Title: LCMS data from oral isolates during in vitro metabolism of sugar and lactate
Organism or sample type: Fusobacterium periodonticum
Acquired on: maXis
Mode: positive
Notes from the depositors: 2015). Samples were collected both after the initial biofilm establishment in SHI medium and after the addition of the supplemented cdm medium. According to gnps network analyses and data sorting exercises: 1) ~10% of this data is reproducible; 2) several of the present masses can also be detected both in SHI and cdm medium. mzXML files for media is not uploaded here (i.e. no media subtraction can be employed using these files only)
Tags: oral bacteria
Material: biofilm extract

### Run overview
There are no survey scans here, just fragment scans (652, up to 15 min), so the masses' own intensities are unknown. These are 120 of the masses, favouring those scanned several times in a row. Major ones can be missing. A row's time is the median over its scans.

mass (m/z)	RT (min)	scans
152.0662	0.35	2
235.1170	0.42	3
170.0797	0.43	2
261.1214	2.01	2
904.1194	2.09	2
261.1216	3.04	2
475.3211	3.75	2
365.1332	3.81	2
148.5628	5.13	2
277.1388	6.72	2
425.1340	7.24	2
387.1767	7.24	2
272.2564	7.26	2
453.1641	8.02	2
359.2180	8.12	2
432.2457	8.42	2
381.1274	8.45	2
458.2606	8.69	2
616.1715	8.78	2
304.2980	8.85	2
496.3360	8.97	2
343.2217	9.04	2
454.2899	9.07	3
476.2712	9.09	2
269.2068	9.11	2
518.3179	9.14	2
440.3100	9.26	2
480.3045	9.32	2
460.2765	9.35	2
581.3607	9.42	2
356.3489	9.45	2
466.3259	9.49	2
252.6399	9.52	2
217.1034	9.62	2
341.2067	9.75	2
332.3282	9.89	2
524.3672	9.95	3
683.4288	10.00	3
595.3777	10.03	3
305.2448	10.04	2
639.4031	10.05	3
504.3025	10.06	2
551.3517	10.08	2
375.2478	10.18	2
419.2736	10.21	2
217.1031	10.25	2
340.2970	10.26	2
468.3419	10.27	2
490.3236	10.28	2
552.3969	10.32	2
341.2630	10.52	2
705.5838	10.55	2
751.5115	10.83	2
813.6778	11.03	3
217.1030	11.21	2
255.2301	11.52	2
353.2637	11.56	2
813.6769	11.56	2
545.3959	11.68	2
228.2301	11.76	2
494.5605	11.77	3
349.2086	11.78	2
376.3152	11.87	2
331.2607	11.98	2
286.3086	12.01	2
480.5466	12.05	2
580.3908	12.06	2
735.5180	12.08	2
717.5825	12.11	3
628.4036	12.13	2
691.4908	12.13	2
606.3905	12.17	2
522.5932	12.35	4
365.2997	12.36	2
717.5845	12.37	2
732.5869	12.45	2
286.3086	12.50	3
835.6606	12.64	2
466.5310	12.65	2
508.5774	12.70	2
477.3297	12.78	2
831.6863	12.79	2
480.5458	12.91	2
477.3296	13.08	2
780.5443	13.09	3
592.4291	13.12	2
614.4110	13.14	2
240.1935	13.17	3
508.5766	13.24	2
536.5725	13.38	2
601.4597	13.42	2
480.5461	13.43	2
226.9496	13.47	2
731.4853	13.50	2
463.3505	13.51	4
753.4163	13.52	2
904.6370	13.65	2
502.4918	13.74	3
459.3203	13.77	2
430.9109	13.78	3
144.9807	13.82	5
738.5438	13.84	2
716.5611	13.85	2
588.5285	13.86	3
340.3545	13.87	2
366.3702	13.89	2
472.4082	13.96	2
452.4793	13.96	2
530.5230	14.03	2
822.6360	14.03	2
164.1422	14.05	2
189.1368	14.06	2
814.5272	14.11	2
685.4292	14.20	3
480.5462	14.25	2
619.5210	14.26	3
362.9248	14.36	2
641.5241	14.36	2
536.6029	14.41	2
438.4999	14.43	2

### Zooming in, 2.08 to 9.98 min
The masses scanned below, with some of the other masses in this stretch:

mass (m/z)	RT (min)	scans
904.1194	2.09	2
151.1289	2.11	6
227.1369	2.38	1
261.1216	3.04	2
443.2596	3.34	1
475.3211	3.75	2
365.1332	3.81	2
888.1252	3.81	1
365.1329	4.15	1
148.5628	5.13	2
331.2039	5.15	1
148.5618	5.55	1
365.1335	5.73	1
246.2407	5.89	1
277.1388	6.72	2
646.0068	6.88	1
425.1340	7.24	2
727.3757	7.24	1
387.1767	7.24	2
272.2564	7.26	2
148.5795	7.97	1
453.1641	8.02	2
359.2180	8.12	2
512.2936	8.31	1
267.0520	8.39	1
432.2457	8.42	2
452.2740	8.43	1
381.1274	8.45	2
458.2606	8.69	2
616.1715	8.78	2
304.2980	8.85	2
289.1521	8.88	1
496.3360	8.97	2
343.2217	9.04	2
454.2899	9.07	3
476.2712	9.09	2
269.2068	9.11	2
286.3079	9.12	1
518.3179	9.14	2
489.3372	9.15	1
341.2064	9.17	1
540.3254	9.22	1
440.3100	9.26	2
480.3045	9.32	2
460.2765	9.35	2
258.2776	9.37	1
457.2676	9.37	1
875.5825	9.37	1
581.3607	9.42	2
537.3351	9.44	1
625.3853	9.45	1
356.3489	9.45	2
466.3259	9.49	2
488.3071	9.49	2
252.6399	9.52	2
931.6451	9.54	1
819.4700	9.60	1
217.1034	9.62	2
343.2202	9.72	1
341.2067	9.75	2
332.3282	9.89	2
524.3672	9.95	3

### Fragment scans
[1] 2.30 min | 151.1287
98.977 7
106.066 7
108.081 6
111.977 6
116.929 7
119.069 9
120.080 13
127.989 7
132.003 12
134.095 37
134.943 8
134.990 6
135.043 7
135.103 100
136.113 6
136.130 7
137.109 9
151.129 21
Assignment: No annotation.

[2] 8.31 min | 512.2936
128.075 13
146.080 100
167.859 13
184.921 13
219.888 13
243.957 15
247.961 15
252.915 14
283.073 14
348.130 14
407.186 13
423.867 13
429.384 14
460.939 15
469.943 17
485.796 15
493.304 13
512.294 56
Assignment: Low-mass fragments fit 146.080 C6H12NO3+.

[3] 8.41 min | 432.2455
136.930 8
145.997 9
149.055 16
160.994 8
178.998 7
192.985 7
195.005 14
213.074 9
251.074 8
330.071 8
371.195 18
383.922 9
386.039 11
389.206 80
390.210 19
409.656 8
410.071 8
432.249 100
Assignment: Probably LPE O-14:1, C19H40NO6P, as [M+Na]+. This ion alone may not settle the call. Estimated probability 0.72.
Peaks:
- 145.997: C2H6NNaO3P+
- 371.195: C17H33NaO5P+ (C2H7NO lost)
- 389.206: C17H35NaO6P+ (C2H5N lost)
- 432.249: C19H40NNaO6P+ precursor

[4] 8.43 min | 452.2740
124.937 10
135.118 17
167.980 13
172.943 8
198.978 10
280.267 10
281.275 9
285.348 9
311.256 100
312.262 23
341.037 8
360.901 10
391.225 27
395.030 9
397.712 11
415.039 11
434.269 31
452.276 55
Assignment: A weak lead: LPE 16:1, C21H42NO7P, [M+H]+. This scan alone may not settle the call. Estimated probability 0.69.
Peaks:
- 135.118: C10H15+
- 311.256: C19H35O3+
- 391.225: C19H36O6P+ (C2H7NO lost)
- 434.269: C21H41NO6P+ (H2O lost)
- 452.276: C21H43NO7P+ precursor

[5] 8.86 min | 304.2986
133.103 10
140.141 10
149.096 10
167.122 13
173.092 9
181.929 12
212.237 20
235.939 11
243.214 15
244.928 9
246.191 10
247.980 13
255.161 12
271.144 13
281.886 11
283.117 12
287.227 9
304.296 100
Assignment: Ion formula probably C21H38N+. This scan alone may not settle the call.

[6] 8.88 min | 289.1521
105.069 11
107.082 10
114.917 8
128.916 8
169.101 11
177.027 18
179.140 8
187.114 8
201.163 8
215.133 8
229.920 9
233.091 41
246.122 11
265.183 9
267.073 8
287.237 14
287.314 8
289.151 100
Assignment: Ion formula probably C12H27NaO4P+. This scan alone may not settle the call.

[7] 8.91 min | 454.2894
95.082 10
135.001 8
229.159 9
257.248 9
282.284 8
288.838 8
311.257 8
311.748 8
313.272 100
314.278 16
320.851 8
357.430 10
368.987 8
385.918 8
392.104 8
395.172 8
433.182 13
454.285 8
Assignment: Ion formula probably C21H45NO7P+. Estimated probability 0.87. Likely class: Glycerophospholipids. This scan alone may not settle the call.
Peaks:
- 229.159: C16H21O+
- 257.248: C16H33O2+
- 311.257: C19H35O3+
- 313.272: C19H37O3+

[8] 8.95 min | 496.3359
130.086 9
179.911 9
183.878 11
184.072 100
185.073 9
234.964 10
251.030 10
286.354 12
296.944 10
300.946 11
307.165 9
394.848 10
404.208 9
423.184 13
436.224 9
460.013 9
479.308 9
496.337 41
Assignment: Ion formula C24H51NO7P+; adduct and structure open. This scan alone may not settle the call. Estimated probability 0.92.
Peaks:
- 130.086: C6H12NO2+
- 184.072: C5H15NO4P+
- 307.165: C14H28O5P+
- 479.308: C24H48O7P+ (NH3 lost)
- 496.337: C24H51NO7P+ precursor

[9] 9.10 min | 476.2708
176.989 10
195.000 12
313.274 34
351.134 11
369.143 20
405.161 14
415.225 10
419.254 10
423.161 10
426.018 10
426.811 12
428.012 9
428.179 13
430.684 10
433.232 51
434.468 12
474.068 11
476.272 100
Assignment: Ion formula C21H44NNaO7P+; adduct and structure open. This scan alone may not settle the call.

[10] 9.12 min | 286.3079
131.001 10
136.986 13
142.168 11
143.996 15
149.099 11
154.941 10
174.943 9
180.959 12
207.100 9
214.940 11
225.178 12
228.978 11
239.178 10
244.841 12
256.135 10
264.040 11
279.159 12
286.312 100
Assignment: Ion formula probably C18H40NO+. This scan alone may not settle the call. Much of the strong signal is not assigned to this ion.

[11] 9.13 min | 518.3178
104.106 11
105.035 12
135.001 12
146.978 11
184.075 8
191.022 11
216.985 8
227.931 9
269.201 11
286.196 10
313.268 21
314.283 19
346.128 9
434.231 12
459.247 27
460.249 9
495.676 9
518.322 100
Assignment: Probably LPC 16:0, C24H50NO7P, as [M+Na]+. This scan alone may not settle the call. Estimated probability 0.73.
Peaks:
- 104.106: C5H14NO+
- 105.035: C7H5O+
- 286.196: C13H29NNaO4+
- 434.231: C18H38NNaO7P+ (C6H12 lost)
- 459.247: C21H41NaO7P+ (C3H9N lost)
- 518.322: C24H50NNaO7P+ precursor

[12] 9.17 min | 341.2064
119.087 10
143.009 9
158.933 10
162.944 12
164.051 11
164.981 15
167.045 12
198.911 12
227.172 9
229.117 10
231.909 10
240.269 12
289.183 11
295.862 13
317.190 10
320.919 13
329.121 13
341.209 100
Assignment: Ion formula probably C20H30NaO3+. This ion alone may not settle the call. Much of the strong signal is not assigned to this ion.

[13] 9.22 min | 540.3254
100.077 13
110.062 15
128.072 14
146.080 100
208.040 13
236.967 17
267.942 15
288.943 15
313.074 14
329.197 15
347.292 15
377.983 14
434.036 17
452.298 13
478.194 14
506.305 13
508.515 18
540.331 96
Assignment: Low-mass fragments fit 146.080 C6H12NO3+, 128.072 C6H10NO2+.

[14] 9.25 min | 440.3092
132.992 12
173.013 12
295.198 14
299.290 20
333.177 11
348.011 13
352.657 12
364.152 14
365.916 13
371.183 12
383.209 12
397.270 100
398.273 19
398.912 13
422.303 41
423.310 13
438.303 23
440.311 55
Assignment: Precursor loses C2H8NO4P to 299.290. Tentative formulas, best first: C23H42N3O5+, score 0.11.

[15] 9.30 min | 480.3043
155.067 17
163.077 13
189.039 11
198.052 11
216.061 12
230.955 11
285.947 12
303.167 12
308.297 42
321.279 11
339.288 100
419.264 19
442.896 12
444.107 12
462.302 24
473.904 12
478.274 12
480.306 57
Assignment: Ion formula probably C23H47NO7P+. This scan alone may not settle the call.

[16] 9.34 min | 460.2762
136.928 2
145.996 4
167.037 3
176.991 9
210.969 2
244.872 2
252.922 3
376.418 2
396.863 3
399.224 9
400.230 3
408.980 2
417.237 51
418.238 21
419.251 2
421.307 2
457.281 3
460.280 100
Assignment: A weak lead: LPE O-16:1, C21H44NO6P, [M+Na]+. This scan alone may not settle the call. Estimated probability 0.63.
Peaks:
- 145.996: C2H6NNaO3P+
- 176.991: C3H7NaO5P+
- 399.224: C19H37NaO5P+ (C2H7NO lost)
- 417.237: C19H39NaO6P+ (C2H5N lost)
- 460.280: C21H44NNaO6P+ precursor

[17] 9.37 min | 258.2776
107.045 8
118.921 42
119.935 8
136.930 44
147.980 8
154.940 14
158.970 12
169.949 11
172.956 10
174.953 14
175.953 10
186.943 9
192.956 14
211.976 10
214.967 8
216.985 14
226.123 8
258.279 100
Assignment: Ion formula probably C16H36NO+. This scan alone may not settle the call. Much of the strong signal is not assigned to this ion.

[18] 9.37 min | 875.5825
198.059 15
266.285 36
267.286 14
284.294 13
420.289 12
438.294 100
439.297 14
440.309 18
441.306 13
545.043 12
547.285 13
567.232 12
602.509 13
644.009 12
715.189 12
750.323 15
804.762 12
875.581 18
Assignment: Comes out with scan 16, and the two masses fit one molecule, C21H44NO6P, as [M+Na]+ there and [2M+H]+ here. A weak lead: LPE O-16:1, C21H44NO6P, [2M+H]+. This ion alone may not settle the call. Estimated probability 0.52.
Peaks:
- 266.285: C18H36N+
- 284.294: C18H38NO+
- 875.581: C42H89N2O12P2+ precursor

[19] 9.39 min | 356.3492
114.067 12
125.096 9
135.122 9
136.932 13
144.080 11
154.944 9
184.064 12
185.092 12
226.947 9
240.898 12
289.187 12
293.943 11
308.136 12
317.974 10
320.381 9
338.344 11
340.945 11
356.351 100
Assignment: Ion formula probably C22H46NO2+. This scan alone may not settle the call.

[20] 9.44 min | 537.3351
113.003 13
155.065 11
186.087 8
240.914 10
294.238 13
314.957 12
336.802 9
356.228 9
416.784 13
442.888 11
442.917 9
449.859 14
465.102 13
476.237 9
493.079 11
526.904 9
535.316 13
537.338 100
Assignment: Ion formula probably C28H50NaO8+. This scan alone may not settle the call. Much of the strong signal is not assigned to this ion.

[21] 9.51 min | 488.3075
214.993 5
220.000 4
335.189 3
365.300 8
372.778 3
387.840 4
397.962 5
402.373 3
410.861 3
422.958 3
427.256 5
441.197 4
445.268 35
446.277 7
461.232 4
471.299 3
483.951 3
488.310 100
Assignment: A weak lead: LPE O-18:1, C23H48NO6P, [M+Na]+. This scan alone may not settle the call. Estimated probability 0.58.
Peaks:
- 365.300: C21H42NaO3+
- 427.256: C21H41NaO5P+ (C2H7NO lost)
- 445.268: C21H43NaO6P+ (C2H5N lost)
- 488.310: C23H48NNaO6P+ precursor

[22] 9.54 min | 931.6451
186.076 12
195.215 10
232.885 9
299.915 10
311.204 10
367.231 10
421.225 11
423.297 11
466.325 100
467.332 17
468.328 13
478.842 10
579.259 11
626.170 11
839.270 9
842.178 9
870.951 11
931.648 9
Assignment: Elutes with scan 21, and together they fit one molecule, C23H48NO6P, as [M+Na]+ there and [2M+H]+ here. The ion is then C46H97N2O12P2+.
Peaks:
- 186.076: C8H12NO4+
- 931.648: C46H97N2O12P2+ precursor

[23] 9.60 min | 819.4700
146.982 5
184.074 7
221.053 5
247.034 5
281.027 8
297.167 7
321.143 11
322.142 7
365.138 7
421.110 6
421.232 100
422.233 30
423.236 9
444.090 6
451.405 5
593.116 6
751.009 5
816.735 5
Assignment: Ion formula probably C36H78NaO14P2+. This scan alone may not settle the call. Estimated probability 0.62.

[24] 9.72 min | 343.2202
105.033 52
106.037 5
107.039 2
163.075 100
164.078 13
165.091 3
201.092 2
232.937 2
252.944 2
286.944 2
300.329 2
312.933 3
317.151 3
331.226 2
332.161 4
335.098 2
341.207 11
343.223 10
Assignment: Tentative formulas, best first: C17H31N2O5+, score 0.15.

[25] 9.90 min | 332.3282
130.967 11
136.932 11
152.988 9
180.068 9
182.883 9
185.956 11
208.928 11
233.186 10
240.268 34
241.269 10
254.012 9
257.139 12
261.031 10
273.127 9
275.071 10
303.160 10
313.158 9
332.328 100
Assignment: Ion formula probably C23H42N+. This scan alone may not settle the call.

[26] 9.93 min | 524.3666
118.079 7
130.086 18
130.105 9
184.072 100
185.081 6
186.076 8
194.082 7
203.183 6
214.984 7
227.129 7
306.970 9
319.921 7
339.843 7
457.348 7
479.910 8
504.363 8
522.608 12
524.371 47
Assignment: Ion formula C26H55NO7P+; adduct and structure open. This scan alone may not settle the call. Estimated probability 0.95.
Peaks:
- 130.086: C6H12NO2+
- 184.072: C5H15NO4P+
- 185.081: C9H13O4+
- 194.082: C10H12NO3+
- 524.371: C26H55NO7P+ precursor

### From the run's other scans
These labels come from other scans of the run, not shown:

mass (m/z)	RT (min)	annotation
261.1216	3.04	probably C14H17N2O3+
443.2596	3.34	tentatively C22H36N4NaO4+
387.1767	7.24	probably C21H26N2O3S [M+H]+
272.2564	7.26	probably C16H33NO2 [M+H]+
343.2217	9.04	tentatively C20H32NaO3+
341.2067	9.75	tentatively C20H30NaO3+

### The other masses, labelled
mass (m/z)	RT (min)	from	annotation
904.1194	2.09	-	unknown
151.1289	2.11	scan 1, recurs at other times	unknown (perhaps background, or a peak's tail)
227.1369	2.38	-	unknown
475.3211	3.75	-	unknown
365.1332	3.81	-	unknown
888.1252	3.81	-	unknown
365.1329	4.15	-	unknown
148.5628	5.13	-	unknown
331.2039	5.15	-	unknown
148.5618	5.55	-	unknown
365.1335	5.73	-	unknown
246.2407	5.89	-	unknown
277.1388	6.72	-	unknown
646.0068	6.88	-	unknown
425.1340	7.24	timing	probably [M+K]+ of the molecule that gives 387.1767 (C21H26N2O3S)
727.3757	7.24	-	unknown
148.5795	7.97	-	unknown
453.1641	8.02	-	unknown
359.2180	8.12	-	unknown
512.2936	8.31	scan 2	unknown
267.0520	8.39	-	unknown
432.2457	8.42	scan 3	likely LPE O-14:1, C19H40NO6P [M+Na]+
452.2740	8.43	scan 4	tentatively LPE 16:1, C21H42NO7P [M+H]+
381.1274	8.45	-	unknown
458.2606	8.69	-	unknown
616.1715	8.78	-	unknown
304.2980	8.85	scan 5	tentatively C21H38N+
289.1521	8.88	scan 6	tentatively C12H27NaO4P+
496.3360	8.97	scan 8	probably C24H51NO7P+
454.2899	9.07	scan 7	tentatively C21H45NO7P+
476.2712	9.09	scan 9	probably C21H44NNaO7P+
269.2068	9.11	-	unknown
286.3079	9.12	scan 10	tentatively C18H40NO+ (the spectrum may be mixed)
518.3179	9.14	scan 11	likely LPC 16:0, C24H50NO7P [M+Na]+
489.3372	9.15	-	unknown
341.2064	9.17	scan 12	tentatively C20H30NaO3+ (the spectrum may be mixed)
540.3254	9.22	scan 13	unknown
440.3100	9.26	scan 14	unknown
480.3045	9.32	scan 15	tentatively C23H47NO7P+
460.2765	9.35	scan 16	tentatively LPE O-16:1, C21H44NO6P [M+Na]+
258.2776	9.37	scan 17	tentatively C16H36NO+ (the spectrum may be mixed)
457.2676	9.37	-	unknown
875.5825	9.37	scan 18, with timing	probably [2M+H]+ of the molecule that gives 460.2765 (tentatively LPE O-16:1)
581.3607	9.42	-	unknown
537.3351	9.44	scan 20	tentatively C28H50NaO8+ (the spectrum may be mixed)
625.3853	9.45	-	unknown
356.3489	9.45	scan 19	tentatively C22H46NO2+
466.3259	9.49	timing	probably [M+H]+ of the molecule that gives 488.3071 (tentatively LPE O-18:1)
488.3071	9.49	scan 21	tentatively LPE O-18:1, C23H48NO6P [M+Na]+
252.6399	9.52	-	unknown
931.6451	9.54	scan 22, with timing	probably [2M+H]+ of the molecule that gives 488.3071 (tentatively LPE O-18:1)
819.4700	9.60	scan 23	tentatively C36H78NaO14P2+
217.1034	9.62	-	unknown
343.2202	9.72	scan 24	unknown
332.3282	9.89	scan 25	tentatively C23H42N+
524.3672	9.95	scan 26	probably C26H55NO7P+

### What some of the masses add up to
- At 7.24 min, 2 masses probably come from one molecule, C21H26N2O3S: 387.1767 [M+H]+ and 425.1340 [M+K]+.
- At 9.35 min, 2 masses probably come from one molecule, tentatively LPE O-16:1 (C21H44NO6P): 460.2765 [M+Na]+ and 875.5825 [2M+H]+.
- At 9.49 min, 3 masses probably come from one molecule, tentatively LPE O-18:1 (C23H48NO6P): 488.3071 [M+Na]+, 466.3259 [M+H]+ and 931.6451 [2M+H]+.